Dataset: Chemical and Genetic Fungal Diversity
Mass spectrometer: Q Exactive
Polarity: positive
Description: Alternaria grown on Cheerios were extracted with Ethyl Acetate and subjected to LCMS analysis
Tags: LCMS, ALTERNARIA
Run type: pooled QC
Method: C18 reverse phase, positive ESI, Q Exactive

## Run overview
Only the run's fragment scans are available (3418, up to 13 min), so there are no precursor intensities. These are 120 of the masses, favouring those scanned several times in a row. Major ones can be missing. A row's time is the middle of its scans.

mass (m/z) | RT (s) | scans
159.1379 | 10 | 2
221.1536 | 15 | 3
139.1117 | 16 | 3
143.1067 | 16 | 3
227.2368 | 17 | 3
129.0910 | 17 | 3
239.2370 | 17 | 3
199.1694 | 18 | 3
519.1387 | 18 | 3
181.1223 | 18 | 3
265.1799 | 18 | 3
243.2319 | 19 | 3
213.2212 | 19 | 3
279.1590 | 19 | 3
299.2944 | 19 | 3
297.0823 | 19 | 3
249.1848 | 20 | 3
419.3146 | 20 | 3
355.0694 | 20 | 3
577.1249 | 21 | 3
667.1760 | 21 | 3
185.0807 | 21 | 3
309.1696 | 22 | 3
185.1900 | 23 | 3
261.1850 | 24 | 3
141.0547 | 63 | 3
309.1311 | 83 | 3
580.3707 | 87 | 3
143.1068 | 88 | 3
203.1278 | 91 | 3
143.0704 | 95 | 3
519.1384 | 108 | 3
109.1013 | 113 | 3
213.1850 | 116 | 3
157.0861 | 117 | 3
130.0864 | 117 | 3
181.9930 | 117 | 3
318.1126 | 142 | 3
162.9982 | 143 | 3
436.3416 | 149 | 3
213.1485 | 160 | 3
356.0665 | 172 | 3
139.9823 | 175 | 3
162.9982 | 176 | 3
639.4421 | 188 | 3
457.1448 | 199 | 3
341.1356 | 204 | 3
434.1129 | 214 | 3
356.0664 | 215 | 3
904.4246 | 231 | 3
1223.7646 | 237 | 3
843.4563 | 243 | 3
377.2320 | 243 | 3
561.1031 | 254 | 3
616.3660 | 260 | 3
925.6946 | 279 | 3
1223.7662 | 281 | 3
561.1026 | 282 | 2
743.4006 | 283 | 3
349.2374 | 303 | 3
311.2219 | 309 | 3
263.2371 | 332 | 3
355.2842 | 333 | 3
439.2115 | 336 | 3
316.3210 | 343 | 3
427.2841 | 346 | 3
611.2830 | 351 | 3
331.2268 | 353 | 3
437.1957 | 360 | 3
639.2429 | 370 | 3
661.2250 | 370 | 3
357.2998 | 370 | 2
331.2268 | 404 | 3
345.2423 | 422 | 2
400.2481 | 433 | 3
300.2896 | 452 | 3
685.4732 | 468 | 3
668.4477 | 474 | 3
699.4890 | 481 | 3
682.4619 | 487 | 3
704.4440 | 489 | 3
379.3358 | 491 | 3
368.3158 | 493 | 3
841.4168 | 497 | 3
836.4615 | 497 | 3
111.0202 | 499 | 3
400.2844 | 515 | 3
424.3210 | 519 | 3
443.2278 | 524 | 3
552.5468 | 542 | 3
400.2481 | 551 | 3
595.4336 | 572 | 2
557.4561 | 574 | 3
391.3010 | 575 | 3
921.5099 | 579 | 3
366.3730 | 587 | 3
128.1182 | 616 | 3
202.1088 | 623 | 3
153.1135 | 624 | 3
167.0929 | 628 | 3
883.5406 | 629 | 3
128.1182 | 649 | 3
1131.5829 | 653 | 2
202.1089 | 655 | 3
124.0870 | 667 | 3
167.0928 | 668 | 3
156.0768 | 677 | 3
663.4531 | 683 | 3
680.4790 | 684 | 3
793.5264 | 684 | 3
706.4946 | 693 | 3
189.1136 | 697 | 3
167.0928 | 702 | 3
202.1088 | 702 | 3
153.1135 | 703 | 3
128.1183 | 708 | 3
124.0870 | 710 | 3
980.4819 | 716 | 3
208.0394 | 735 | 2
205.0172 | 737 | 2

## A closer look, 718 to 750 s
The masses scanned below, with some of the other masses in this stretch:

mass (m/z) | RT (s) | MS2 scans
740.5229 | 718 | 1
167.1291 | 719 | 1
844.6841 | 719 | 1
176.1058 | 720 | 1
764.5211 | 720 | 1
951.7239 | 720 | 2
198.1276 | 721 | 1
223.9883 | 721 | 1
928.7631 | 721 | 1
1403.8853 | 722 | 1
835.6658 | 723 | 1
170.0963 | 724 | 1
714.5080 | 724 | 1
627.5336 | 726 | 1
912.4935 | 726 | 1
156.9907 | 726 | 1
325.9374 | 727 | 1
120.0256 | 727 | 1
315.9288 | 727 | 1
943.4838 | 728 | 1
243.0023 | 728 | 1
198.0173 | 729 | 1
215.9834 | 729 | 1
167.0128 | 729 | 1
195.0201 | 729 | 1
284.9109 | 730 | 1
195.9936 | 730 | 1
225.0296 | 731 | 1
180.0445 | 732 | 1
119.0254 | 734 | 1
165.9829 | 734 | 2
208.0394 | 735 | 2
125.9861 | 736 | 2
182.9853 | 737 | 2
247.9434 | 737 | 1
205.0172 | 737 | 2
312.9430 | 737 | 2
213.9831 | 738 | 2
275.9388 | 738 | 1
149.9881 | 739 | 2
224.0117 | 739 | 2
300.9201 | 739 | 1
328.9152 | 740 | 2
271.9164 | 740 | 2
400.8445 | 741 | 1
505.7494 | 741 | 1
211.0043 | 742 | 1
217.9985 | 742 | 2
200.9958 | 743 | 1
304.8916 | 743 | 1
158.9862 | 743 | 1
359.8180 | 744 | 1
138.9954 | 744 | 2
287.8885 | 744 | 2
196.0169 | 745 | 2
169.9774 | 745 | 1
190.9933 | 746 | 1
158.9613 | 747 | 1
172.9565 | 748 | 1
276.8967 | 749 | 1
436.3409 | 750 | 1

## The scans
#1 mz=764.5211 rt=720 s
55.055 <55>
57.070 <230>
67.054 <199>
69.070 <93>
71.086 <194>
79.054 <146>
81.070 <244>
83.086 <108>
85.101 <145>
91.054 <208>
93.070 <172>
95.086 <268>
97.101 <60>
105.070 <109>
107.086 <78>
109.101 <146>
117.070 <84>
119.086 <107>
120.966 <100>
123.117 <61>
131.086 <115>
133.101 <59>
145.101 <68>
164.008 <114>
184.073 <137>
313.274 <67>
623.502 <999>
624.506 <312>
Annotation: Composition C43H75NO8P+; not identified further. Estimated probability 1.00. Class: Glycerophospholipids.
Fragment ions:
55.055 C4H7+
57.070 C4H9+
67.054 C5H7+
69.070 C5H9+
71.086 C5H11+
79.054 C6H7+
81.070 C6H9+
83.086 C6H11+
85.101 C6H13+
91.054 C7H7+
93.070 C7H9+
95.086 C7H11+
97.101 C7H13+
105.070 C8H9+
107.086 C8H11+
109.101 C8H13+
117.070 C9H9+
119.086 C9H11+
123.117 C9H15+
131.086 C10H11+
133.101 C10H13+
145.101 C11H13+
184.073 C5H15NO4P+
313.274 C19H37O3+

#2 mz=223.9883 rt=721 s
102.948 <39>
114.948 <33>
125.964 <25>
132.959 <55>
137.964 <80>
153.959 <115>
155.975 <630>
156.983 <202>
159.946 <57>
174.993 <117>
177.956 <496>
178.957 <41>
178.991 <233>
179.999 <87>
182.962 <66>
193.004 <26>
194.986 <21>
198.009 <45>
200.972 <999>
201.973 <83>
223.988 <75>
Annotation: Likely inorganic or metal-containing ion. Estimated probability 0.80.

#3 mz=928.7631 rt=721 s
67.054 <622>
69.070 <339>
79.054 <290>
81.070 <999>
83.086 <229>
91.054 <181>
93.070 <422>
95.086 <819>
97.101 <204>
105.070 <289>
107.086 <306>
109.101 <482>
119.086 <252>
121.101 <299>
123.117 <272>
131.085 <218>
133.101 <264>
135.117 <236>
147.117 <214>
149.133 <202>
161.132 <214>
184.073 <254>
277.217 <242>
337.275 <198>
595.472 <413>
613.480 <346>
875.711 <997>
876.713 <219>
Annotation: Best ion formula, uncertain: C57H102NO8+.
Fragment ions:
67.054 C5H7+
69.070 C5H9+
79.054 C6H7+
81.070 C6H9+
83.086 C6H11+
91.054 C7H7+
93.070 C7H9+
95.086 C7H11+
97.101 C7H13+
105.070 C8H9+
107.086 C8H11+
109.101 C8H13+
119.086 C9H11+
123.117 C9H15+
131.085 C10H11+
133.101 C10H13+
135.117 C10H15+
147.117 C11H15+
149.133 C11H17+
161.132 C12H17+
277.217 C18H29O2+
337.275 C21H37O3+
595.472 C39H63O4+
875.711 C57H95O6+ (loss of 2 H2O + NH3)

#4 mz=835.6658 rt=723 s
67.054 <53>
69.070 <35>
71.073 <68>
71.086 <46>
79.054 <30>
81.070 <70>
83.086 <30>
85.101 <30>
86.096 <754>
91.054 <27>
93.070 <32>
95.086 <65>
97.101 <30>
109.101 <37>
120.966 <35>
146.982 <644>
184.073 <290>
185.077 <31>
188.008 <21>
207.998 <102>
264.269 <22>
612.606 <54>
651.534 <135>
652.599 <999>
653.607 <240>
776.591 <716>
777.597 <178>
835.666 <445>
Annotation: Probably SM 42:2;O2, C47H93N2O6P, as [M+Na]+. Estimated probability 0.89.
Fragment ions:
67.054 C5H7+
71.086 C5H11+
81.070 C6H9+
86.096 C5H12N+
95.086 C7H11+
146.982 C2H5NaO4P+
207.998 C3H8NNaO6P+
652.599 C42H79NNaO2+
776.591 C44H84NNaO6P+ (loss of C3H9N)
835.666 C47H93N2NaO6P+ precursor

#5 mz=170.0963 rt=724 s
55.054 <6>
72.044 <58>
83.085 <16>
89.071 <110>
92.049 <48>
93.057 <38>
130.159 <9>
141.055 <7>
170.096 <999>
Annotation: Composition C12H12N+; not identified further.

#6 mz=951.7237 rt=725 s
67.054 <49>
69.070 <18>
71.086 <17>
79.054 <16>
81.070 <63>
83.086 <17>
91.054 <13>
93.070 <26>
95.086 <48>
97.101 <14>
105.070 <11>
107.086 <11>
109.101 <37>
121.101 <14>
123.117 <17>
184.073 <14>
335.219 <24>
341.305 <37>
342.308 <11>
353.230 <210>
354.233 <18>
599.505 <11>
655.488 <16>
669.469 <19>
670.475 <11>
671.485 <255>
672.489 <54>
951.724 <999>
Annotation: Best ion formula, uncertain: C57H100NaO9+.
Fragment ions:
67.054 C5H7+
69.070 C5H9+
71.086 C5H11+
79.054 C6H7+
81.070 C6H9+
83.086 C6H11+
91.054 C7H7+
93.070 C7H9+
95.086 C7H11+
97.101 C7H13+
105.070 C8H9+
107.086 C8H11+
109.101 C8H13+
123.117 C9H15+
335.219 C18H32NaO4+
341.305 C21H41O3+
353.230 C18H34NaO5+
599.505 C39H67O4+
669.469 C39H66NaO7+
671.485 C39H68NaO7+
951.724 C57H100NaO9+ precursor

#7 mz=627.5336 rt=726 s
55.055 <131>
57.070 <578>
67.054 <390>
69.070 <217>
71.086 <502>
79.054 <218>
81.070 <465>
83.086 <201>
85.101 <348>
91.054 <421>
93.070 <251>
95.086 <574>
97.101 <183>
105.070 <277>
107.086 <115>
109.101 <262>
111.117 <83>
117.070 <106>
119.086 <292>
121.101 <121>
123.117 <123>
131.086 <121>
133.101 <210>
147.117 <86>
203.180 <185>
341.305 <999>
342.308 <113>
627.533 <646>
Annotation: Best ion formula, uncertain: C41H71O4+. Estimated probability 0.51.
Fragment ions:
55.055 C4H7+
57.070 C4H9+
67.054 C5H7+
69.070 C5H9+
71.086 C5H11+
79.054 C6H7+
81.070 C6H9+
83.086 C6H11+
85.101 C6H13+
91.054 C7H7+
93.070 C7H9+
95.086 C7H11+
97.101 C7H13+
105.070 C8H9+
107.086 C8H11+
109.101 C8H13+
111.117 C8H15+
117.070 C9H9+
119.086 C9H11+
123.117 C9H15+
131.086 C10H11+
133.101 C10H13+
147.117 C11H15+
203.180 C15H23+
341.305 C21H41O3+
627.533 C41H71O4+ precursor

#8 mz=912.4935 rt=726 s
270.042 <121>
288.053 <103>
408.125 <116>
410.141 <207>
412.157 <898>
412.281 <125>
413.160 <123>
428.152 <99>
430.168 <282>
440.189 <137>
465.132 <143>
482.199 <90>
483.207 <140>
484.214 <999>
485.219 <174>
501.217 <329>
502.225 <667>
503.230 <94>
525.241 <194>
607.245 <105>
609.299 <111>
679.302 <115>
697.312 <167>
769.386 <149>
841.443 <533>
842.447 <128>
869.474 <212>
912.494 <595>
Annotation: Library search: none. No formula scored well.

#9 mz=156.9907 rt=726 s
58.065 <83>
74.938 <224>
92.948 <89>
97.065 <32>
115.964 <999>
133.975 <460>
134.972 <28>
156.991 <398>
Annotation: Likely inorganic or metal-containing ion. Estimated probability 0.80.

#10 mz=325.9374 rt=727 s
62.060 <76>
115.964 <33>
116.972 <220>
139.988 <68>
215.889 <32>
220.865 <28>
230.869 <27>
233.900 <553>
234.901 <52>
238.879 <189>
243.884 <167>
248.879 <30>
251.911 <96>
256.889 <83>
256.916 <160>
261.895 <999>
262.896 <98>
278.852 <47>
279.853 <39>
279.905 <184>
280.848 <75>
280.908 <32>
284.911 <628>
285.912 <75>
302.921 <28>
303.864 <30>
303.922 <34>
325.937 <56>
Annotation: Likely inorganic or metal-containing ion. Estimated probability 0.80.

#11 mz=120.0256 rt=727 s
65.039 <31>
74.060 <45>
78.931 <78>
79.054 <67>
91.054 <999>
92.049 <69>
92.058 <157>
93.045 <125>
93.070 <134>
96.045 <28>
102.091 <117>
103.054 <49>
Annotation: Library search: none. No formula scored well.

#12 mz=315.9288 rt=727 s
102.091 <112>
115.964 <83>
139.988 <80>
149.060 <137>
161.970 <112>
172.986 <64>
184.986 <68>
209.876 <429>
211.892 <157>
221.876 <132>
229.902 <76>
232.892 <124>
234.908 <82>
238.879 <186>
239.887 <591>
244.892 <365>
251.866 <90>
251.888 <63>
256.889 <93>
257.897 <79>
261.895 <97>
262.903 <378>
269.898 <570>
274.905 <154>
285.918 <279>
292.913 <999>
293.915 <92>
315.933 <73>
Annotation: Likely inorganic or metal-containing ion. Estimated probability 0.80.

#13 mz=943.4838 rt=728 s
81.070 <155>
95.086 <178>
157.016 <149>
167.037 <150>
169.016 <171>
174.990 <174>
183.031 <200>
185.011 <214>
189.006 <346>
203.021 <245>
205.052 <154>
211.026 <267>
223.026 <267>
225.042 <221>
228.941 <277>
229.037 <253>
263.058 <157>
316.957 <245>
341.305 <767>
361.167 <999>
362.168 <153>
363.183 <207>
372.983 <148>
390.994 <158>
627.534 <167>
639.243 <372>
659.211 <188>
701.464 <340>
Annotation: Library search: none. No formula scored well. Small ions: 95.086 C7H11+, 81.070 C6H9+.

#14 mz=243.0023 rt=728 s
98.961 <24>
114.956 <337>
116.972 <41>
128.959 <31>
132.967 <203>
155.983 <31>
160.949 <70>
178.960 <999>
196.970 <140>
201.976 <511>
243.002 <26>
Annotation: Likely inorganic or metal-containing ion. Estimated probability 0.80.

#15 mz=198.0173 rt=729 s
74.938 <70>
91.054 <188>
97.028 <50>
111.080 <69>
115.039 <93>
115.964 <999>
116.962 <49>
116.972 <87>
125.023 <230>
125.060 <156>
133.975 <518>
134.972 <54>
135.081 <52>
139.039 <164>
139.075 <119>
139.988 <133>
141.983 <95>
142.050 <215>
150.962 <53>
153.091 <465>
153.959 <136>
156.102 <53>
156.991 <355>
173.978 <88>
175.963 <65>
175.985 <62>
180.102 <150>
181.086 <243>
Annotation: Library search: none. No formula scored well. Small ions: 125.023 C6H5O3+, 115.039 C5H7O3+.

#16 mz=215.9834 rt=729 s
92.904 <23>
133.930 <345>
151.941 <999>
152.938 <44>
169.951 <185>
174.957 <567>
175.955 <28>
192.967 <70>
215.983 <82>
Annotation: Likely inorganic or metal-containing ion. Estimated probability 0.80.

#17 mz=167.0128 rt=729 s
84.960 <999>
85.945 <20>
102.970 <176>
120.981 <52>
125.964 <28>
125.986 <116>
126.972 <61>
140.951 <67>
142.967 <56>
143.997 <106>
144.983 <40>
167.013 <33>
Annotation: Likely inorganic or metal-containing ion. Estimated probability 0.80.

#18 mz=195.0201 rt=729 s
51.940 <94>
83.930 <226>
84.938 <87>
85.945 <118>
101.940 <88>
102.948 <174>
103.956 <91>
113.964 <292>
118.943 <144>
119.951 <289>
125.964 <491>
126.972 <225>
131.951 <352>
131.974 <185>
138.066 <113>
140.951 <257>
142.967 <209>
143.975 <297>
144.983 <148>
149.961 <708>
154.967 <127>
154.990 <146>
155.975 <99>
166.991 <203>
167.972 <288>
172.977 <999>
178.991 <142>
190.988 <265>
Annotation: Likely inorganic or metal-containing ion. Estimated probability 0.80.

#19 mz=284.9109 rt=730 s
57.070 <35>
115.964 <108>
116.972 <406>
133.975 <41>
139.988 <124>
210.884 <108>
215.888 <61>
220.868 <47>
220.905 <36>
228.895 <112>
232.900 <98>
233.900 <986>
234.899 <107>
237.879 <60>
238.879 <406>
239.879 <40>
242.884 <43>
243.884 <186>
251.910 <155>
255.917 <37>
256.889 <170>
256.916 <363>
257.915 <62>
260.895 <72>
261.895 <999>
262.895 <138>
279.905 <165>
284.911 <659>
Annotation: Likely inorganic or metal-containing ion. Estimated probability 0.80.

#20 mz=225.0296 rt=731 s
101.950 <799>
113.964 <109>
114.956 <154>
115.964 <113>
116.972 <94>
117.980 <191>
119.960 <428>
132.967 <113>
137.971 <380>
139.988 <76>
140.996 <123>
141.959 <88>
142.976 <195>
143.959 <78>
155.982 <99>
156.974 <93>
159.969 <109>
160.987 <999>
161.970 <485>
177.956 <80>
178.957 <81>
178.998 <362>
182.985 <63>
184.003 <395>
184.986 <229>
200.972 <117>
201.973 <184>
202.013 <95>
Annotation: Likely inorganic or metal-containing ion. Estimated probability 0.80.

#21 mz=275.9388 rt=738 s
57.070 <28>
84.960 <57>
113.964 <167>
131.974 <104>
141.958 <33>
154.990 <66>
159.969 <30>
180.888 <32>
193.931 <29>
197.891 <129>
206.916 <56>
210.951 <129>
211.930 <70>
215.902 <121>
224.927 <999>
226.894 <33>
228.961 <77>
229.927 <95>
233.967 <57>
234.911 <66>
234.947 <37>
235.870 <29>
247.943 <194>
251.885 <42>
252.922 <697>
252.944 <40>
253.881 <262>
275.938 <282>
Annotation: Likely inorganic or metal-containing ion. Estimated probability 0.65.

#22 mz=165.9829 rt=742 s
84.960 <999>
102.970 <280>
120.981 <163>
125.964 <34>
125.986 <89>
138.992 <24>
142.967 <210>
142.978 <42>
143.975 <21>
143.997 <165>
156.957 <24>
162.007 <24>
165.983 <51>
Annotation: Likely inorganic or metal-containing ion. Estimated probability 0.80.

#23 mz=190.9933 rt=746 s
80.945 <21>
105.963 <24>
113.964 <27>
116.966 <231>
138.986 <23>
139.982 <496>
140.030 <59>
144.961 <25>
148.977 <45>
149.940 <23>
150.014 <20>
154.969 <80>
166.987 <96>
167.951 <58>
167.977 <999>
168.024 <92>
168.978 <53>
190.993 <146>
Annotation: Likely inorganic or metal-containing ion. Estimated probability 0.80.

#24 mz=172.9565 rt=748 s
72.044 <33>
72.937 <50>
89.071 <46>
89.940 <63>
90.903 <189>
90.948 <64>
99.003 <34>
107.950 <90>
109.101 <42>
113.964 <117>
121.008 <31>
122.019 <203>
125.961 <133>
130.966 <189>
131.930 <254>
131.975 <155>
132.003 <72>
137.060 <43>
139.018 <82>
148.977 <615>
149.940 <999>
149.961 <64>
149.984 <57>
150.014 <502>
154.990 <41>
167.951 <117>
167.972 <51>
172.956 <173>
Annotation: Likely inorganic or metal-containing ion. Estimated probability 0.80.

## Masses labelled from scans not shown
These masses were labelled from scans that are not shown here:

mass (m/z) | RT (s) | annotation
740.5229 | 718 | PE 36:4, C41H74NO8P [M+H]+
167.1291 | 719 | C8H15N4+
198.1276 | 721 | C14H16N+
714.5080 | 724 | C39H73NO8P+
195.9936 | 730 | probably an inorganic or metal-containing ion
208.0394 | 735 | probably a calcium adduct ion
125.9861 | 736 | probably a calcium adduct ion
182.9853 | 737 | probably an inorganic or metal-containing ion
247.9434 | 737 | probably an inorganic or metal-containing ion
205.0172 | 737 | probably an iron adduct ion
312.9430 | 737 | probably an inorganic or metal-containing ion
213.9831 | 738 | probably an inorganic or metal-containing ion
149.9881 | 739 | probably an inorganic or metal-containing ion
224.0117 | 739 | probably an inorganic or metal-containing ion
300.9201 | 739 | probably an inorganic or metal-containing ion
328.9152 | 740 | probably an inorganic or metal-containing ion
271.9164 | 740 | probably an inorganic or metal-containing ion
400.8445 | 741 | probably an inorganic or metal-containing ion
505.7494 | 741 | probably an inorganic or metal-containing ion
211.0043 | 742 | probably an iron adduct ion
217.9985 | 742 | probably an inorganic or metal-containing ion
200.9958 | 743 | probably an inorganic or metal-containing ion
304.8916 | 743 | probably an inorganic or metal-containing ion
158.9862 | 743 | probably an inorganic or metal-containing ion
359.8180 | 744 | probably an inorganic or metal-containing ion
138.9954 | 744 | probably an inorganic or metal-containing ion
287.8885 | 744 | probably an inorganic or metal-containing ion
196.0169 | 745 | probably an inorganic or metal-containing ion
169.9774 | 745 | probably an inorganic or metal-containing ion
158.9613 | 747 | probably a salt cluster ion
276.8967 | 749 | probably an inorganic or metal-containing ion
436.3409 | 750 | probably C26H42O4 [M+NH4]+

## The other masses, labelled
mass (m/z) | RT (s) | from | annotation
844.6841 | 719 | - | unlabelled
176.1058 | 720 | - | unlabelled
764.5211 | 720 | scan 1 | C43H75NO8P+
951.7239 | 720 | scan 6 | tentatively C57H100NaO9+
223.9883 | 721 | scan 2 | probably an inorganic or metal-containing ion
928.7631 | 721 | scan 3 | tentatively C57H102NO8+
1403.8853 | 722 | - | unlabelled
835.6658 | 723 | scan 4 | likely SM 42:2;O2, C47H93N2O6P [M+Na]+
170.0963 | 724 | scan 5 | probably C12H12N+
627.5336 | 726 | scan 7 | tentatively C41H71O4+
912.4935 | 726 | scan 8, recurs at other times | unlabelled (perhaps background, or a peak's tail)
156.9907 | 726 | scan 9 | probably an inorganic or metal-containing ion
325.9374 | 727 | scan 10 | probably an inorganic or metal-containing ion
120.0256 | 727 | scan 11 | unlabelled
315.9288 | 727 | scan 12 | probably an inorganic or metal-containing ion
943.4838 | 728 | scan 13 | unlabelled
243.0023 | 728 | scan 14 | probably an inorganic or metal-containing ion
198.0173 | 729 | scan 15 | unlabelled
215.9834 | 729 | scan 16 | probably an inorganic or metal-containing ion
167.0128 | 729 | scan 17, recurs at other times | probably an inorganic or metal-containing ion (perhaps background, or a peak's tail)
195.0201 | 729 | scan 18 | probably an inorganic or metal-containing ion
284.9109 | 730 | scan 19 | probably an inorganic or metal-containing ion
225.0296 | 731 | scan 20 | probably an inorganic or metal-containing ion
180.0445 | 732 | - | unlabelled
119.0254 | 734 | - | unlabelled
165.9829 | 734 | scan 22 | probably an inorganic or metal-containing ion
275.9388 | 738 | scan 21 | probably an inorganic or metal-containing ion
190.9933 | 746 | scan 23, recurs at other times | probably an inorganic or metal-containing ion (perhaps background, or a peak's tail)
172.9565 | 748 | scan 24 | probably an inorganic or metal-containing ion